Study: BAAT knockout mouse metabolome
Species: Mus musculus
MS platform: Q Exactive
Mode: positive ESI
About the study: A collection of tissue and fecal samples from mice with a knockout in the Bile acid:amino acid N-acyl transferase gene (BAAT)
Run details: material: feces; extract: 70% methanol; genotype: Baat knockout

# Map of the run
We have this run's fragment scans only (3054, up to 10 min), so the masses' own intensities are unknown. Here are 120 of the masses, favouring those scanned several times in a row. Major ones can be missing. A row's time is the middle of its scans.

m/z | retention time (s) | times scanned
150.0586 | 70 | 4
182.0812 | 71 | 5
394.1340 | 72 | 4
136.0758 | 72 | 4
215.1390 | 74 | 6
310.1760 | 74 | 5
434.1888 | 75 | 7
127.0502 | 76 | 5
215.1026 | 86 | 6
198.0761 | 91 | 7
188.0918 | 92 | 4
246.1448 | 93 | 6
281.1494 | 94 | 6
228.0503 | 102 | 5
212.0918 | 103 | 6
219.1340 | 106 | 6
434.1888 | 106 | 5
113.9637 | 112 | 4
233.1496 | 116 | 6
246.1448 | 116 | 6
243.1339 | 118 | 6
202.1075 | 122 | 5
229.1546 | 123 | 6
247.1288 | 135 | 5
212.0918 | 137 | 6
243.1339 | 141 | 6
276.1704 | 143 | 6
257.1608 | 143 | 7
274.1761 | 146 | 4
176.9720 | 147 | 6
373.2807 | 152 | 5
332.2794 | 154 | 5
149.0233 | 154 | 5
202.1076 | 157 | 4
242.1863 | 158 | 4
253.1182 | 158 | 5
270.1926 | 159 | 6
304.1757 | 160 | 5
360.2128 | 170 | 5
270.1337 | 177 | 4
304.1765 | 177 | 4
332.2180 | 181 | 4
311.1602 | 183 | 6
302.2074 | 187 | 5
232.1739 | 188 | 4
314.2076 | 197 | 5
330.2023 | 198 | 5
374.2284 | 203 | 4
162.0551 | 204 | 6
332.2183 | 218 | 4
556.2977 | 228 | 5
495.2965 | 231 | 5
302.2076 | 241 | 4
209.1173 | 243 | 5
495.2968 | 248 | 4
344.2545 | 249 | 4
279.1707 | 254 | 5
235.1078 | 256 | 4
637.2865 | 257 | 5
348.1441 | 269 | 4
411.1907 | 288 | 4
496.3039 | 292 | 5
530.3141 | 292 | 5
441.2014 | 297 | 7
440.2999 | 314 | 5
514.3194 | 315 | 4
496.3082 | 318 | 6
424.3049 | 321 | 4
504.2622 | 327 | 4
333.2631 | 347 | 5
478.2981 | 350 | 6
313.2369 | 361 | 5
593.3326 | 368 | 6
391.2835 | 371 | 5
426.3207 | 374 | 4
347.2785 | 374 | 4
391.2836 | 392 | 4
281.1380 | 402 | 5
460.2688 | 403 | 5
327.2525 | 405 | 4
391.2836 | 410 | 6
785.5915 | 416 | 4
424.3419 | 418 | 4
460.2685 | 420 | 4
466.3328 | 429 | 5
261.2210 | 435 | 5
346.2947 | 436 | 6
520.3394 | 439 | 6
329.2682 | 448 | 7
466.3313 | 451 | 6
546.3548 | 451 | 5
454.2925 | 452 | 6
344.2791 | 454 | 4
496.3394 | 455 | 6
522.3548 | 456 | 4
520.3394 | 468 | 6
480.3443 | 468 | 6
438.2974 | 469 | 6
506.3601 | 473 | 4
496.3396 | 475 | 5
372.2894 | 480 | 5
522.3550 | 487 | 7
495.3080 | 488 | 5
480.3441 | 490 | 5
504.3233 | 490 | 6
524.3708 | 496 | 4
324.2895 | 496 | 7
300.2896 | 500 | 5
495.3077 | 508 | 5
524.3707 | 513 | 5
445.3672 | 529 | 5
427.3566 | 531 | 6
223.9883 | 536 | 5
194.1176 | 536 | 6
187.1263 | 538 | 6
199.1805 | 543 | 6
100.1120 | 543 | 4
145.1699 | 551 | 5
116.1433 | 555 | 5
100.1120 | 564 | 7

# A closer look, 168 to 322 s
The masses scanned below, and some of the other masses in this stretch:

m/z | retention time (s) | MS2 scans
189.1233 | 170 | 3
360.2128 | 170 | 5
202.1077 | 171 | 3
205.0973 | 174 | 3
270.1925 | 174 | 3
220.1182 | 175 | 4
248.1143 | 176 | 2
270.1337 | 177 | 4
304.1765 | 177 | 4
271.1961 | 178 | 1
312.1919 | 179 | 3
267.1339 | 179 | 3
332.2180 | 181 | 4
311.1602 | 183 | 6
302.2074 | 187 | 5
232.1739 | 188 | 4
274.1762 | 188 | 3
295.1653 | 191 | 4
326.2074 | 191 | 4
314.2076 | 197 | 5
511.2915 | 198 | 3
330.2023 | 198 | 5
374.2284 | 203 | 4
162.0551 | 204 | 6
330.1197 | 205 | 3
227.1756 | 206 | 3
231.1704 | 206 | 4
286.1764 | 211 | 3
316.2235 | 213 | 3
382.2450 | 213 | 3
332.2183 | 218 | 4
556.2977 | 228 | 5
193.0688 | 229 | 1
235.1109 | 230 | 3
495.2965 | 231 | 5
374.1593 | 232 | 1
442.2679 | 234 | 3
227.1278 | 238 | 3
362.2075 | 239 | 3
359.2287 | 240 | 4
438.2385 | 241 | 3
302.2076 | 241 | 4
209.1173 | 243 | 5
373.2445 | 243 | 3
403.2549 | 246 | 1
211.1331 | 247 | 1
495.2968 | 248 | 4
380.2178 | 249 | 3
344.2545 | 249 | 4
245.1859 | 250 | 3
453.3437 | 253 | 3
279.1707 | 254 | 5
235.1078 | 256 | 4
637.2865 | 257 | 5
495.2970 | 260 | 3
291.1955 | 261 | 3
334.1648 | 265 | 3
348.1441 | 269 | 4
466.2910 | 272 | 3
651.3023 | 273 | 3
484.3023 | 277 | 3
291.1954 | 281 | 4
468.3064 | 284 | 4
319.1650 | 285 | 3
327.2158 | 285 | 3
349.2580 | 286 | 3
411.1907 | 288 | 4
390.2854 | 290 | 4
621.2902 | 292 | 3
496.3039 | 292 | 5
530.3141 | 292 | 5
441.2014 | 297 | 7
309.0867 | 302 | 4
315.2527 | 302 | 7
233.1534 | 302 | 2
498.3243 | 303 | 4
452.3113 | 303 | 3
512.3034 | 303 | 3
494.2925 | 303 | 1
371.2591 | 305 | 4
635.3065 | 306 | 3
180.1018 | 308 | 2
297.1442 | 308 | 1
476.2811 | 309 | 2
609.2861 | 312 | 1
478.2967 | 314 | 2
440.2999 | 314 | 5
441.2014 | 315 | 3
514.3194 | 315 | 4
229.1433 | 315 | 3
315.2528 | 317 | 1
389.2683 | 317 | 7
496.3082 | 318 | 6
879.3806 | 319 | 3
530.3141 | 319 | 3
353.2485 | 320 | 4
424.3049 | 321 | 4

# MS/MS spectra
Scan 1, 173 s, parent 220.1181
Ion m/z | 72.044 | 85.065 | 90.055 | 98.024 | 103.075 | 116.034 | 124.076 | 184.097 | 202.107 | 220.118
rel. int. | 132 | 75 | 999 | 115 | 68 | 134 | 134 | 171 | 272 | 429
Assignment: [M+H]+, C9H17NO5, CC(C)(CO)C(O)C(=O)NCCC(=O)O, pantothenic acid [level 2].
Peaks:
  220.118 = precursor
  202.107 = C9H16NO4+
  184.097 = C9H14NO3+
  124.076 = C7H10NO+
  116.034 = C4H6NO3+ (piece *C(=O)NCCC(=O)O)
  103.075 = C5H11O2+ (piece *C(O)C(C)(C)CO)
  98.024 = C4H4NO2+
  90.055 = C3H8NO2+
  85.065 = C5H9O+
  72.044 = C3H6NO+

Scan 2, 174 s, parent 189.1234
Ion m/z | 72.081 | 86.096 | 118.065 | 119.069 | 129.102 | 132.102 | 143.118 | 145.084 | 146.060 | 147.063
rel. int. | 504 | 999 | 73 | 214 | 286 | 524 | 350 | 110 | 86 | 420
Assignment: C8H16N2O3, [M+H]+: Gly-Ile or an isomer (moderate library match). CCC(C)C(NC(=O)CN)C(=O)O Alternative with the same formula: Gly-Leu (CC(C)CC(NC(=O)CN)C(=O)O).
Peaks:
  143.118 = C7H15N2O+
  132.102 = C6H14NO2+
  129.102 = C6H13N2O+
  86.096 = C5H12N+
  72.081 = C4H10N+

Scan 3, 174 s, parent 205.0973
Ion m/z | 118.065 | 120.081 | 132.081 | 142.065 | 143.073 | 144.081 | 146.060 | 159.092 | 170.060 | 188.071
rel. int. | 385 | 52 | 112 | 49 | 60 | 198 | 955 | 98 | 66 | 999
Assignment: C11H12N2O2, seen as [M+H]+. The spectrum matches Tryptophan, NC(Cc1c[nH]c2ccccc12)C(=O)O (MSI level 2).
Peaks:
  188.071 = C11H10NO2+
  170.060 = C11H8NO+
  159.092 = C10H11N2+ tryptophan immonium
  146.060 = C9H8NO+
  144.081 = C10H10N+
  142.065 = C10H8N+
  132.081 = C9H10N+ (piece *Cc1c[nH]c2ccccc12)
  118.065 = C8H8N+ (piece *c1c[nH]c2ccccc12)

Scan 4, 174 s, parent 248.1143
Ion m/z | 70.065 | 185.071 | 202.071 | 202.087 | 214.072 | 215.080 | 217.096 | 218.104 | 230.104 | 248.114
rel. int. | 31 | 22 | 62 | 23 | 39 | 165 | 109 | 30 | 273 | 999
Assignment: Ion C11H14N5O2+, likely [M+H]+ of C11H13N5O2; structure open.
Peaks:
  248.114 = precursor
  230.104 = C11H12N5O+
  218.104 = C10H12N5O+
  217.096 = C10H11N5O+•
  215.080 = C10H9N5O+•
  214.072 = C10H8N5O+
  202.071 = C9H8N5O+
  70.065 = C4H8N+
Structure candidates for C11H13N5O2 [M+H]+, most likely first:
  CC(CO)c1cn2c3nc[nH]c3c(=O)n(C)c2n1 (in silico) 17%
  none of these 83%

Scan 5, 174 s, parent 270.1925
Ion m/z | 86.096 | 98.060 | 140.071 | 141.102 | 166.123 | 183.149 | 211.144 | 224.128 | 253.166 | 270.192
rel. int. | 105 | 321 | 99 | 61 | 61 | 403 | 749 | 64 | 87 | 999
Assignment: Ion C12H24N5O2+, likely [M+H]+ of C12H23N5O2; structure open.
Peaks:
  270.192 = precursor
  253.166 = C12H21N4O2+
  211.144 = C11H19N2O2+
  183.149 = C10H19N2O+
  166.123 = C10H16NO+
  141.102 = C7H13N2O+
  140.071 = C7H10NO2+
  98.060 = C5H8NO+
  86.096 = C5H12N+
Structure candidates for C12H23N5O2 [M+H]+, most likely first:
  cyclo(L-Leu-Arg), CC(C)CC1NC(=O)C(CCCNC(=N)N)NC1=O 44%
  CCC(C)C1NC(=O)C(CCCNC(=N)N)NC1=O (in silico) 7%
  none of these 49%

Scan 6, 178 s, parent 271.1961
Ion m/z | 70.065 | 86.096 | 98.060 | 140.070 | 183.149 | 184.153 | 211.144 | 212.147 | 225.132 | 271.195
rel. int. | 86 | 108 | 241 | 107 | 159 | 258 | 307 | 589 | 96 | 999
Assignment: Tentative composition C12H24N5O2+. What was isolated is the M+1 isotope of that ion.

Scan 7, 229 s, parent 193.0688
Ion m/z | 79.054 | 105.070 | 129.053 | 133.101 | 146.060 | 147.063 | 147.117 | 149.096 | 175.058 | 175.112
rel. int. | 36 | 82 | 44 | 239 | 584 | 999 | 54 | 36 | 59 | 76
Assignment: Reads as siloxane background ion.

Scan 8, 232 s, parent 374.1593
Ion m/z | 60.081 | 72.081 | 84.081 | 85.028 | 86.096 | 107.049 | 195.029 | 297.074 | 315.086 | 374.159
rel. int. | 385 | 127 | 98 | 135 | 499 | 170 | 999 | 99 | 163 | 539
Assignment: Tentative composition C20H24NO6+.
Peaks:
  374.159 = precursor
  315.086 = C17H15O6+
  297.074 = C17H13O5+
  195.029 = C9H7O5+
  107.049 = C7H7O+
  86.096 = C5H12N+
  85.028 = C4H5O2+
  84.081 = C5H10N+
  72.081 = C4H10N+
  60.081 = C3H10N+

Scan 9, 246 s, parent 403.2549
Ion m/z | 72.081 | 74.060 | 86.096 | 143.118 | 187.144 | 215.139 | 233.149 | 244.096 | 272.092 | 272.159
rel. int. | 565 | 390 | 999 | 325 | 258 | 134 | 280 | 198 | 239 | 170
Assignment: Ion C18H35N4O6+, likely [M+H]+ of C18H34N4O6; structure open.
Peaks:
  272.159 = C12H22N3O4+
  233.149 = C10H21N2O4+
  215.139 = C10H19N2O3+
  187.144 = C9H19N2O2+
  143.118 = C7H15N2O+
  86.096 = C5H12N+
  74.060 = C3H8NO+
  72.081 = C4H10N+

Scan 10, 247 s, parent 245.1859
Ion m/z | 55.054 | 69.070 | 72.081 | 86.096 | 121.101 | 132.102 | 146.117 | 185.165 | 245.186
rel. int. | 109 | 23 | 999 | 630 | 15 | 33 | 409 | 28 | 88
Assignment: Ion C12H25N2O3+, likely [M+H]+ of C12H24N2O3; structure open.
Peaks:
  245.186 = precursor
  146.117 = C7H16NO2+
  86.096 = C5H12N+
  72.081 = C4H10N+
  55.054 = C4H7+

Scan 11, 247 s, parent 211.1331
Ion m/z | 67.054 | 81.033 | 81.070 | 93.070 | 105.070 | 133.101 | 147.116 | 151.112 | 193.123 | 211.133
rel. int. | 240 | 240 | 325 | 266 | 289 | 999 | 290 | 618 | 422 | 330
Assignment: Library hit: Jasmonic acid; C12H18O3; [M+H]+; CCC=CCC1C(=O)CCC1CC(=O)O.
Peaks:
  211.133 = precursor
  193.123 = C12H17O2+
  151.112 = C10H15O+ (piece *C1CCC(=O)C1CC=CCC)
  147.116 = C11H15+
  133.101 = C10H13+
  105.070 = C8H9+
  93.070 = C7H9+
  81.070 = C6H9+
  67.054 = C5H7+

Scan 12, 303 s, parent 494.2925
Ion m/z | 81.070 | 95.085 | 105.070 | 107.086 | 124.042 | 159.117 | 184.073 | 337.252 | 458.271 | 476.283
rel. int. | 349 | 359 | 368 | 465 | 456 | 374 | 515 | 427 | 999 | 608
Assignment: Precursor ion composition C27H44NO5S+; no structure assigned.
Peaks:
  476.283 = C27H42NO4S+
  458.271 = C27H40NO3S+
  337.252 = C24H33O+
  159.117 = C12H15+
  124.042 = C3H10NO2S+
  107.086 = C8H11+
  105.070 = C8H9+
  95.085 = C7H11+
  81.070 = C6H9+

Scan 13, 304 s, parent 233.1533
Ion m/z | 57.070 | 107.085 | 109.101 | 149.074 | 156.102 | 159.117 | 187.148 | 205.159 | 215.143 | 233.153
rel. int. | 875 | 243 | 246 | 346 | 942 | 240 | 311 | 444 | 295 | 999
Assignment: Neutral losses: H2O to 215.143, CO to 205.159, CH2O2 to 187.148. Low-mass fragments fit 159.117 C12H15+, 109.101 C8H13+, 107.085 C8H11+, 57.070 C4H9+.

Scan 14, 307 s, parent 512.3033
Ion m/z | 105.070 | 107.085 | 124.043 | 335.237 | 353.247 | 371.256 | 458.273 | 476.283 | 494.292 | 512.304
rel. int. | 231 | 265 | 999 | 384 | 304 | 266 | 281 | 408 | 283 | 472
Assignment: Level 3: related to the [M+H]+ ion of (((3a,7a)-3,7-dihydroxy-12-oxo-24-oxocholan-24-yl)amino)ethanesulfonic acid, CC(CCC(=O)NCCS(=O)(=O)O)C1CCC2C3C(O)CC4CC(O)CCC4(C)C3CC(=O)C12C, with +CH2 -O (-1.9793 Da). Formula C27H45NO6S, [M+H]+. The link is tentative.
Peaks:
  512.304 = precursor
  353.247 = C24H33O2+
  335.237 = C24H31O+
  124.043 = C3H10NO2S+
  107.085 = C8H11+
  105.070 = C8H9+

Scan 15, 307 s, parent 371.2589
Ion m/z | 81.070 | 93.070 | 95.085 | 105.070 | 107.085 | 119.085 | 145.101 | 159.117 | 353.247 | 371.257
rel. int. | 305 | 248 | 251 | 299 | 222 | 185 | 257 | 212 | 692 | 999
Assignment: Level 3: related to the [M+H-H2O]+ ion of Gitoxigenin, CC12CCC(O)CC1CCC1C2CCC2(C)C(C3=CC(=O)OC3)C(O)CC12O, with +CH2 -O (-1.9793 Da). That gives C24H35O3+. The scaffold is a hypothesis.
Peaks:
  371.257 = precursor
  353.247 = C24H33O2+
  159.117 = C12H15+
  145.101 = C11H13+
  119.085 = C9H11+
  107.085 = C8H11+
  105.070 = C8H9+
  95.085 = C7H11+
  93.070 = C7H9+
  81.070 = C6H9+

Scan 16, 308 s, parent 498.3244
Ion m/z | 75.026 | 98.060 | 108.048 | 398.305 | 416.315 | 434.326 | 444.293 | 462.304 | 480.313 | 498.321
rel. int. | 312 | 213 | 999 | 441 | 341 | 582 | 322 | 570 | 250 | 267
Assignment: Ion C27H48NO5S+, likely [M+H]+ of C27H47NO5S; structure open.
Peaks:
  498.321 = precursor
  480.313 = C27H46NO4S+
  462.304 = C27H44NO3S+
  444.293 = C27H42NO2S+
  434.326 = C26H44NO4+
  416.315 = C26H42NO3+
  398.305 = C26H40NO2+
  108.048 = C3H10NOS+
  98.060 = C5H8NO+
  75.026 = C3H7S+
Structure candidates for C27H47NO5S [M+H]+, most likely first:
  CC(CCC(=O)NCCS(C)=O)C1CCC2C3C(O)CC4CC(O)CCC4(C)C3CC(O)C12C 19%
  CC(CCC(=O)NCCS(C)=O)C1CCC2C3C(O)C(O)C4CC(O)CCC4(C)C3CCC12C (in silico) 11%
  none of these 70%

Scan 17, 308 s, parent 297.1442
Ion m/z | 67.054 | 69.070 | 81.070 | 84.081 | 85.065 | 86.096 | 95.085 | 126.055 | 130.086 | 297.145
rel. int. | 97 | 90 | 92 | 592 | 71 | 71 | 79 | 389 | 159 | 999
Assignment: Ion C14H21N2O5+, likely [M+H]+ of C14H20N2O5; structure open.
Peaks:
  297.145 = precursor
  130.086 = C6H12NO2+
  126.055 = C6H8NO2+
  95.085 = C7H11+
  86.096 = C5H12N+
  85.065 = C5H9O+
  84.081 = C5H10N+
  81.070 = C6H9+
  69.070 = C5H9+
  67.054 = C5H7+
Structure candidates for C14H20N2O5 [M+H]+, most likely first:
  CC(=O)NC(CCCCn1cc(O)c(=O)cc1C)C(=O)O (in silico) 10%
  CC(=O)NC(CCCCn1ccc(=O)c(O)c1C)C(=O)O (in silico) 7%
  none of these 83%

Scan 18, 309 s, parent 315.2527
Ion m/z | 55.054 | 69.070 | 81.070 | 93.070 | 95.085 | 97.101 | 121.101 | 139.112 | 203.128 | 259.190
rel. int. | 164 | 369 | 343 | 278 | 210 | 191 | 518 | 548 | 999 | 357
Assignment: Neutral formula C18H34O4 ([M+H]+); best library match Dibutyl sebacate, SMILES CCCCOC(=O)CCCCCCCCC(=O)OCCCC.
Peaks:
  259.190 = C14H27O4+ (piece *OC(=O)CCCCCCCCC(=O)OCCCC)
  203.128 = C10H19O4+
  139.112 = C9H15O+
  121.101 = C9H13+
  97.101 = C7H13+
  95.085 = C7H11+
  93.070 = C7H9+
  81.070 = C6H9+
  69.070 = C5H9+
  55.054 = C4H7+

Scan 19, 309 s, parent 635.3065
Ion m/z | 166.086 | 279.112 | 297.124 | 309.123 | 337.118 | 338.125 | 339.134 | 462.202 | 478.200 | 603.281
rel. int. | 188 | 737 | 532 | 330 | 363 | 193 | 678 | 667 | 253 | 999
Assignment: Ion C34H43N4O8+, likely [M+H]+ of C34H42N4O8; structure open.
Peaks:
  603.281 = C33H39N4O7+
  478.200 = C31H28NO4+
  462.202 = C26H28N3O5+
  339.134 = C19H19N2O4+
  338.125 = C19H18N2O4+•
  337.118 = C19H17N2O4+
  309.123 = C18H17N2O3+
  297.124 = C17H17N2O3+
  279.112 = C17H15N2O2+
  166.086 = C9H12NO2+
Structure candidates for C34H42N4O8 [M+H]+, most likely first:
  CCC1=C(C)C(=O)NC1Cc1[nH]c2c(c1C)C(=O)C(C(=O)OC)C2c1[nH]c(CC2NC(=O)C(CCO)=C2C)c(C)c1CCC(=O)O (in silico) 7%
  C=CC1=C(C)C(Cc2[nH]c(C3c4[nH]c(CC5NC(=O)C(C)C5CCO)c(C)c4C(=O)C3C(=O)OC)c(CCC(=O)O)c2C)NC1=O (in silico) 3%
  none of these 90%

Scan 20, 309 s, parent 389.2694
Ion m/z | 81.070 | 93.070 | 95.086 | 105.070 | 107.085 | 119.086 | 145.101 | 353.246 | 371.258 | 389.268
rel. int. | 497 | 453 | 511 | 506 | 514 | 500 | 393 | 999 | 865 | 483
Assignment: Level 3: related to the [M+H-H2O]+ ion of cholic acid, CC(CCC(=O)O)C1CCC2C3C(O)CC4CC(O)CCC4(C)C3CC(O)C12C, with -H2 (-2.0157 Da). Ion formula C24H37O4+. The link is tentative.
Peaks:
  389.268 = precursor
  371.258 = C24H35O3+
  353.246 = C24H33O2+
  145.101 = C11H13+
  119.086 = C9H11+
  107.085 = C8H11+
  105.070 = C8H9+
  95.086 = C7H11+
  93.070 = C7H9+
  81.070 = C6H9+

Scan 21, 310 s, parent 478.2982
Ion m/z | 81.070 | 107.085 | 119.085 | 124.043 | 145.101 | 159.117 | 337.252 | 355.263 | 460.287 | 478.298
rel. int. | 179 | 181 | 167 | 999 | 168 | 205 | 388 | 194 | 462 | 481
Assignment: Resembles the [M+H-2H2O]+ spectrum of Taurocholic acid (CC(CCC(=O)NCCS(=O)(=O)O)C1CCC2C3C(O)CC4CC(O)CCC4(C)C3CC(O)C12C, m/z 480.2778); the precursor differs by +CH2 -O. That gives C27H44NO4S+. The scaffold is a hypothesis.
Peaks:
  478.298 = precursor
  337.252 = C24H33O+
  159.117 = C12H15+
  145.101 = C11H13+
  124.043 = C3H10NO2S+
  119.085 = C9H11+
  107.085 = C8H11+
  81.070 = C6H9+

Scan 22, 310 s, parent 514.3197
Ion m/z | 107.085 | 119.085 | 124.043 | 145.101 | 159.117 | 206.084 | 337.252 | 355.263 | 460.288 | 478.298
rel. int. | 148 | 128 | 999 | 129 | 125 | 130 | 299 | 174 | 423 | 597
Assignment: Ion C27H48NO6S+, likely [M+H]+ of C27H47NO6S; structure open. Class: Steroids and steroid derivatives.
Peaks:
  478.298 = C27H44NO4S+
  460.288 = C27H42NO3S+
  355.263 = C24H35O2+
  337.252 = C24H33O+
  206.084 = C8H16NO3S+
  159.117 = C12H15+
  145.101 = C11H13+
  124.043 = C3H10NO2S+
  119.085 = C9H11+
  107.085 = C8H11+
Structure candidates for C27H47NO6S [M+H]+, most likely first:
  CC(CCC(=O)NCCS(C)(=O)=O)C1CCC2C3C(O)CC4CC(O)CCC4(C)C3CC(O)C12C 45%
  CC(CCC(=O)NCCS(C)(=O)=O)C1CCC2C3C(O)C(O)C4CC(O)CCC4(C)C3CCC12C (in silico) 4%
  none of these 51%

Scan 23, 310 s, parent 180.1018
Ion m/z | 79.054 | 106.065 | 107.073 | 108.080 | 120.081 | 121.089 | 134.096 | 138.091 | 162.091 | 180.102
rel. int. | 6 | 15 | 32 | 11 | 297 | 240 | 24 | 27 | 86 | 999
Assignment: Composition C10H14NO2+; not identified further.
Peaks:
  180.102 = precursor
  162.091 = C10H12NO+
  138.091 = C8H12NO+
  134.096 = C9H12N+
  121.089 = C8H11N+•
  120.081 = C8H10N+
  107.073 = C7H9N+•
  106.065 = C7H8N+

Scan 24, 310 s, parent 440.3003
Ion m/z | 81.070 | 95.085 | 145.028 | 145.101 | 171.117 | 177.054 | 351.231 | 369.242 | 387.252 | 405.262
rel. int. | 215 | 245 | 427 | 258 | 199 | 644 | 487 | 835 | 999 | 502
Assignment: Ion C24H42NO6+, likely [M+NH4]+ of C24H38O6; structure open. Class: Steroids and steroid derivatives.
Peaks:
  405.262 = C24H37O5+
  387.252 = C24H35O4+
  369.242 = C24H33O3+
  351.231 = C24H31O2+
  177.054 = C10H9O3+
  171.117 = C13H15+
  145.101 = C11H13+
  145.028 = C9H5O2+
  95.085 = C7H11+
  81.070 = C6H9+

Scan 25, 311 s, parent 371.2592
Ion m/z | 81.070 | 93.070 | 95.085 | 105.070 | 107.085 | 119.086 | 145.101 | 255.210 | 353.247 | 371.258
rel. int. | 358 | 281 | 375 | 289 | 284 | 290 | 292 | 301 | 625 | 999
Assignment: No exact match. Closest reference: cholic acid, CC(CCC(=O)O)C1CCC2C3C(O)CC4CC(O)CCC4(C)C3CC(O)C12C ([M+H-2H2O]+ 373.2737), shifted by -2.0157 (-H2). That gives C24H35O3+. The formula is firmer than the structure.
Peaks:
  371.258 = precursor
  145.101 = C11H13+
  119.086 = C9H11+
  107.085 = C8H11+
  105.070 = C8H9+
  95.085 = C7H11+
  93.070 = C7H9+
  81.070 = C6H9+

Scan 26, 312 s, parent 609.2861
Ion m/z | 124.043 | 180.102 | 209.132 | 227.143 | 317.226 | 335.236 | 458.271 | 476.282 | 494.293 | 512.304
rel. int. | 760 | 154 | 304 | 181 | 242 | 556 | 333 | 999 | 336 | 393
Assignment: Ion C27H49N2O9S2+, likely [M+NH4]+ of C27H45NO9S2; structure open.
Peaks:
  512.304 = C27H46NO6S+
  458.271 = C24H42O6S+•
  227.143 = C16H19O+
  180.102 = C10H14NO2+
  124.043 = C3H10NO2S+
Structure candidates for C27H45NO9S2 [M+NH4]+, most likely first:
  CC(CCC(=O)NCCS(C)(=O)=O)C1CCC2C3C(=O)CC4CC(OS(=O)(=O)O)CCC4(C)C3CC(O)C12C (in silico) 15%
  none of these 85%

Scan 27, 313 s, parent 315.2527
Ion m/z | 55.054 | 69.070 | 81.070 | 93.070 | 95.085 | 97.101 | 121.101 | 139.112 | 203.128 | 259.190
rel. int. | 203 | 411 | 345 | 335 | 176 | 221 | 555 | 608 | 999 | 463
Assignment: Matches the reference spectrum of Dibutyl sebacate. Formula C18H34O4, ion [M+H]+, structure CCCCOC(=O)CCCCCCCCC(=O)OCCCC.
Peaks:
  259.190 = C14H27O4+ (piece *OC(=O)CCCCCCCCC(=O)OCCCC)
  203.128 = C10H19O4+
  139.112 = C9H15O+
  121.101 = C9H13+
  97.101 = C7H13+
  95.085 = C7H11+
  93.070 = C7H9+
  81.070 = C6H9+
  69.070 = C5H9+
  55.054 = C4H7+

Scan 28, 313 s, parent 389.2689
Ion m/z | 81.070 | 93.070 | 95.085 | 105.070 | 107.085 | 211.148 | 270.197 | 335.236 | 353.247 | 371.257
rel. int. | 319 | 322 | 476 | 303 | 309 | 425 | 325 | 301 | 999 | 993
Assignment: Composition C24H37O4+; not identified further. Possibly formed in the source.
Peaks:
  371.257 = C24H35O3+
  353.247 = C24H33O2+
  335.236 = C24H31O+
  270.197 = C19H26O+•
  211.148 = C16H19+
  107.085 = C8H11+
  105.070 = C8H9+
  95.085 = C7H11+
  93.070 = C7H9+
  81.070 = C6H9+

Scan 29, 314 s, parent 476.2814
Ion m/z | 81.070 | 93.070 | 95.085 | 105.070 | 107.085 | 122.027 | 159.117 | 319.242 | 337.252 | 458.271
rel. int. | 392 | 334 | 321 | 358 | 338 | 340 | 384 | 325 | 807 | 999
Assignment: Composition C27H42NO4S+; not identified further. Possibly formed in the source.
Peaks:
  458.271 = C27H40NO3S+
  337.252 = C24H33O+
  319.242 = C24H31+
  159.117 = C12H15+
  122.027 = C3H8NO2S+
  107.085 = C8H11+
  105.070 = C8H9+
  95.085 = C7H11+
  93.070 = C7H9+
  81.070 = C6H9+

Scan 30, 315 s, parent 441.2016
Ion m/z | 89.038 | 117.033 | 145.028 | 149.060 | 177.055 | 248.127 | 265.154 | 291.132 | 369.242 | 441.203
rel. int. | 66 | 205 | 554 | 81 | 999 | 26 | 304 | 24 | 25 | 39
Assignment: C24H28N2O6, [M+H]+: Diferuloyl putrescine or an isomer (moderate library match). COc1cc(C=CC(=O)NCCCCNC(=O)C=Cc2ccc(O)c(OC)c2)ccc1O.
Peaks:
  441.203 = precursor
  265.154 = C14H21N2O3+
  177.055 = C10H9O3+
  149.060 = C9H9O2+
  145.028 = C9H5O2+
  117.033 = C8H5O+

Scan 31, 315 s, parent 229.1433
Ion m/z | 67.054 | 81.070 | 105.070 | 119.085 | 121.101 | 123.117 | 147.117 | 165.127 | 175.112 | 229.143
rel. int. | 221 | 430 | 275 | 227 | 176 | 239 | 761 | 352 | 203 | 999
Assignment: FA 12:2;O2, C12H20O4, [M+H]+ (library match).
Peaks:
  229.143 = precursor
  175.112 = C12H15O+
  165.127 = C11H17O+
  147.117 = C11H15+
  123.117 = C9H15+
  121.101 = C9H13+
  119.085 = C9H11+
  105.070 = C8H9+
  81.070 = C6H9+
  67.054 = C5H7+

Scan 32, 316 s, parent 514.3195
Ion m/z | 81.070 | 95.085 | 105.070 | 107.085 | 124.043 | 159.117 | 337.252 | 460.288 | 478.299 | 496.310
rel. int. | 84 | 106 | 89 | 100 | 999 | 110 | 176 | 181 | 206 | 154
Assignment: Level 3: related to the [M+H]+ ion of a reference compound, CC(CCC(=O)O)C1CCC2C3C(O)CC4CC(N(C)CCS(=O)(=O)O)CCC4(C)C3CC(O)C12C, with -O (-15.9949 Da). Likely C27H47NO6S, observed as [M+H]+. Likely change: one oxygen fewer (a deoxy form). The formula is firmer than the structure.
Peaks:
  496.310 = C27H46NO5S+
  478.299 = C27H44NO4S+
  460.288 = C27H42NO3S+
  337.252 = C24H33O+
  159.117 = C12H15+
  124.043 = C3H10NO2S+
  107.085 = C8H11+
  105.070 = C8H9+
  95.085 = C7H11+
  81.070 = C6H9+

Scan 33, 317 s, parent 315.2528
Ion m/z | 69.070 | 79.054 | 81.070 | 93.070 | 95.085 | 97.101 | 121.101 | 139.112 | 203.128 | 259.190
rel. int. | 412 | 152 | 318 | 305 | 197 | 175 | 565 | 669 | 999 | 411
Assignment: [M+H]+, C18H34O4, CCCCOC(=O)CCCCCCCCC(=O)OCCCC, Dibutyl sebacate [level 2].
Peaks:
  259.190 = C14H27O4+ (piece *OC(=O)CCCCCCCCC(=O)OCCCC)
  203.128 = C10H19O4+
  139.112 = C9H15O+
  121.101 = C9H13+
  97.101 = C7H13+
  95.085 = C7H11+
  93.070 = C7H9+
  81.070 = C6H9+
  79.054 = C6H7+
  69.070 = C5H9+

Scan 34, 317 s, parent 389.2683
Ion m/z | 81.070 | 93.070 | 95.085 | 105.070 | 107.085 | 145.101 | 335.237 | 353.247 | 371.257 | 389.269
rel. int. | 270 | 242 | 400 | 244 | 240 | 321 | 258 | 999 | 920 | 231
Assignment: Composition C24H37O4+; not identified further. Possibly formed in the source.
Peaks:
  389.269 = precursor
  371.257 = C24H35O3+
  353.247 = C24H33O2+
  335.237 = C24H31O+
  145.101 = C11H13+
  107.085 = C8H11+
  105.070 = C8H9+
  95.085 = C7H11+
  93.070 = C7H9+
  81.070 = C6H9+

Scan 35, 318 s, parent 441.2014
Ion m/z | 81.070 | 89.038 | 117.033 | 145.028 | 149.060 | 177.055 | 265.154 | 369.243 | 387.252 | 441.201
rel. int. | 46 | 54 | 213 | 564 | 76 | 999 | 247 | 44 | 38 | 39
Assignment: Formula C24H28N2O6, ion [M+H]+. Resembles Diferuloyl putrescine (C(=CC(=O)NCCCCNC(=O)C=Cc1ccc(O)c(OC)c1)c1ccc(O)c(OC)c1) but not peak for peak; possibly an isomer.
Peaks:
  441.201 = precursor
  265.154 = C14H21N2O3+
  177.055 = C10H9O3+
  149.060 = C9H9O2+
  145.028 = C9H5O2+
  117.033 = C8H5O+

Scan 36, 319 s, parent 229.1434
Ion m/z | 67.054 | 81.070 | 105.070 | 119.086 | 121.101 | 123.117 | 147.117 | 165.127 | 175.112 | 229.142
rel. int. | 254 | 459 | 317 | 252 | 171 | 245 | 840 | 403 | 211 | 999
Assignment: FA 12:2;O2, C12H20O4, [M+H]+ (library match).
Peaks:
  229.142 = precursor
  175.112 = C12H15O+
  165.127 = C11H17O+
  147.117 = C11H15+
  123.117 = C9H15+
  121.101 = C9H13+
  119.086 = C9H11+
  105.070 = C8H9+
  81.070 = C6H9+
  67.054 = C5H7+

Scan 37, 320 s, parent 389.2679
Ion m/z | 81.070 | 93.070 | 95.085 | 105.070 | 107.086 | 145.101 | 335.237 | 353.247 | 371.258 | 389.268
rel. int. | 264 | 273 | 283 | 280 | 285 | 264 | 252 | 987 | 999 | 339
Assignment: Composition C24H37O4+; not identified further. Class: Steroids and steroid derivatives.
Peaks:
  389.268 = precursor
  371.258 = C24H35O3+
  353.247 = C24H33O2+
  335.237 = C24H31O+
  145.101 = C11H13+
  107.086 = C8H11+
  105.070 = C8H9+
  95.085 = C7H11+
  93.070 = C7H9+
  81.070 = C6H9+

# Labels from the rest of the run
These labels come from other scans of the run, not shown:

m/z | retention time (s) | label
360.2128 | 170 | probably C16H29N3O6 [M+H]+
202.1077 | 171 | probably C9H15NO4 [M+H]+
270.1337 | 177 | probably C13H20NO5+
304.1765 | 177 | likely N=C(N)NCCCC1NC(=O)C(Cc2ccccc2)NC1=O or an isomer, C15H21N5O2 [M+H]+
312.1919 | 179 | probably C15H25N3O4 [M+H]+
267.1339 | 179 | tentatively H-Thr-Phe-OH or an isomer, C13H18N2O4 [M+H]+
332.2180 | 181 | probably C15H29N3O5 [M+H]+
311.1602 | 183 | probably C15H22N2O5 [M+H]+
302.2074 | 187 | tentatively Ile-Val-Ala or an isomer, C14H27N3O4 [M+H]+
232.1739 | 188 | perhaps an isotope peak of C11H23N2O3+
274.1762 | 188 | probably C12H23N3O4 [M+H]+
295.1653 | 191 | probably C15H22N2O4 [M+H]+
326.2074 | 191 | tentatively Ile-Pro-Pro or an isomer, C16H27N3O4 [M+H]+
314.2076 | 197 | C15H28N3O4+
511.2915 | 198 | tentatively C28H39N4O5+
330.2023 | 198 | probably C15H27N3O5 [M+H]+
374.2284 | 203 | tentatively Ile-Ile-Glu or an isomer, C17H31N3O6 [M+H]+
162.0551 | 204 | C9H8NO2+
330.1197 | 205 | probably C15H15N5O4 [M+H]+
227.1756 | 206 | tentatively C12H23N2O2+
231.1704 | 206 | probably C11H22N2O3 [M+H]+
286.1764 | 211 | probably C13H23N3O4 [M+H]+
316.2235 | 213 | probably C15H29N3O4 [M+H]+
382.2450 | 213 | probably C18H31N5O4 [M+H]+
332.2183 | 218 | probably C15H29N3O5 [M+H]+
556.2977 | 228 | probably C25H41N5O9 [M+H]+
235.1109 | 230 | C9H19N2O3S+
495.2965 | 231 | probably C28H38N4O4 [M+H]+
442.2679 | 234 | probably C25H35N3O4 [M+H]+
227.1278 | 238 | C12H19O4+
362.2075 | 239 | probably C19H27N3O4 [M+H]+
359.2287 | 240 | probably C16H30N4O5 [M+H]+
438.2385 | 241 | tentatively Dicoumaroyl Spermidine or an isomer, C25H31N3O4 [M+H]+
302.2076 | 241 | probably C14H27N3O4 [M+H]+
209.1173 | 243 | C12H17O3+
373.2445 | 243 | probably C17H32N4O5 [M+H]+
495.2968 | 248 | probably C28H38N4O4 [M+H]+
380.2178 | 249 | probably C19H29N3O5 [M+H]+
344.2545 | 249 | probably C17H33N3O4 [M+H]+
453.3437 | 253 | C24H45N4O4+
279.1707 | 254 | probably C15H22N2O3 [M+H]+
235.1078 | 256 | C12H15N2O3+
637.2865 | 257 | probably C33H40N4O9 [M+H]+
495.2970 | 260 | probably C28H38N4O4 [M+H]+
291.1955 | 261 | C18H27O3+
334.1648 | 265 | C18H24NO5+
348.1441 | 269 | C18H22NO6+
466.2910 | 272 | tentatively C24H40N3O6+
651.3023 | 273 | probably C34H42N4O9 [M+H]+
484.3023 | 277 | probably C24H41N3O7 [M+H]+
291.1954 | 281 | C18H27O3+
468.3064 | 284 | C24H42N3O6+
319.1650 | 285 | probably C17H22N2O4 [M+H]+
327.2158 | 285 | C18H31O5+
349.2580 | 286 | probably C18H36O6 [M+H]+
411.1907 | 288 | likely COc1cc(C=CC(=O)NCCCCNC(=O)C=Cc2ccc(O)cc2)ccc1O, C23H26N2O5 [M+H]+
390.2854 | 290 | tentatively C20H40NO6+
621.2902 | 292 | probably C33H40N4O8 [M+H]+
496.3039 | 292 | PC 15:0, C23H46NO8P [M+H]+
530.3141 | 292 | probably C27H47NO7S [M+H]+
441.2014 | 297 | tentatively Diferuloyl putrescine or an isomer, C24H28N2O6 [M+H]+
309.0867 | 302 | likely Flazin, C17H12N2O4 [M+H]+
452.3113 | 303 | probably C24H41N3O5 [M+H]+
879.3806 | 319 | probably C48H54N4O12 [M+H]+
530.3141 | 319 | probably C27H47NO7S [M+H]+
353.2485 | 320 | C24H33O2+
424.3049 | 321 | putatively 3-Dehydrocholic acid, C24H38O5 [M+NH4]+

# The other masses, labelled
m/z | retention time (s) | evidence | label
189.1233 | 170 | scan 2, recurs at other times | tentatively Gly-Ile or an isomer, C8H16N2O3 [M+H]+ (perhaps background, or a peak's tail)
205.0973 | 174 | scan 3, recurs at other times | putatively Tryptophan, C11H12N2O2 [M+H]+ (perhaps background, or a peak's tail)
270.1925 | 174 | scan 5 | probably C12H23N5O2 [M+H]+
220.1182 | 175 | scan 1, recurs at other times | putatively pantothenic acid, C9H17NO5 [M+H]+ (perhaps background, or a peak's tail)
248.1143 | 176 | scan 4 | probably C11H13N5O2 [M+H]+
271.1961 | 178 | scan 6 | perhaps an isotope peak of C12H24N5O2+
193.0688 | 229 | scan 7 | probably a siloxane background ion
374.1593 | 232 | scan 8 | tentatively C20H24NO6+
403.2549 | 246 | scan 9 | probably C18H34N4O6 [M+H]+
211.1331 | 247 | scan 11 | putatively Jasmonic acid, C12H18O3 [M+H]+
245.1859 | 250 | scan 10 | probably C12H24N2O3 [M+H]+
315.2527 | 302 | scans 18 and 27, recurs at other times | putatively Dibutyl sebacate, C18H34O4 [M+H]+, usually a lab contaminant (perhaps background, or a peak's tail)
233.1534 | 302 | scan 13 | unlabelled
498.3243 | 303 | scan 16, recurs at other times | probably C27H47NO5S [M+H]+ (perhaps background, or a peak's tail)
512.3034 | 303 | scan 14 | probably C27H45NO6S [M+H]+
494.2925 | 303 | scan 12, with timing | probably [M+H-H2O]+ of the molecule that gives 512.3034 (C27H45NO6S)
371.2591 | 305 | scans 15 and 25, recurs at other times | C24H35O3+ (perhaps background, or a peak's tail)
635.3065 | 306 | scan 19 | probably C34H42N4O8 [M+H]+
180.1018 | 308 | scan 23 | C10H14NO2+
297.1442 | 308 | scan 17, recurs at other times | probably C14H20N2O5 [M+H]+ (perhaps background, or a peak's tail)
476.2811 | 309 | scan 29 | C27H42NO4S+
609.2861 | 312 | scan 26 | probably C27H45NO9S2 [M+NH4]+
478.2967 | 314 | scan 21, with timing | probably [M+H-2H2O]+ of the molecule that gives 514.3194 (C27H47NO6S)
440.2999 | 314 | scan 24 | probably C24H38O6 [M+NH4]+
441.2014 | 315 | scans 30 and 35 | tentatively Diferuloyl putrescine or an isomer, C24H28N2O6 [M+H]+
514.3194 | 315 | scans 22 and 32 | probably C27H47NO6S [M+H]+
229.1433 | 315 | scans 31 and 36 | putatively FA 12:2;O2, C12H20O4 [M+H]+
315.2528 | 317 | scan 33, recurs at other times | putatively Dibutyl sebacate, C18H34O4 [M+H]+, usually a lab contaminant (perhaps background, or a peak's tail)
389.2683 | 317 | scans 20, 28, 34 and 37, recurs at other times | C24H37O4+ (perhaps background, or a peak's tail)
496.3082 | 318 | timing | probably [M+H-H2O]+ of the molecule that gives 514.3194 (C27H47NO6S)

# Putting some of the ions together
- At 303 s, 2 masses probably come from one molecule, C27H45NO6S: 512.3034 [M+H]+ and 494.2925 [M+H-H2O]+.
- At 315 s, 3 masses probably come from one molecule, C27H47NO6S: 514.3194 [M+H]+, 496.3082 [M+H-H2O]+ and 478.2967 [M+H-2H2O]+.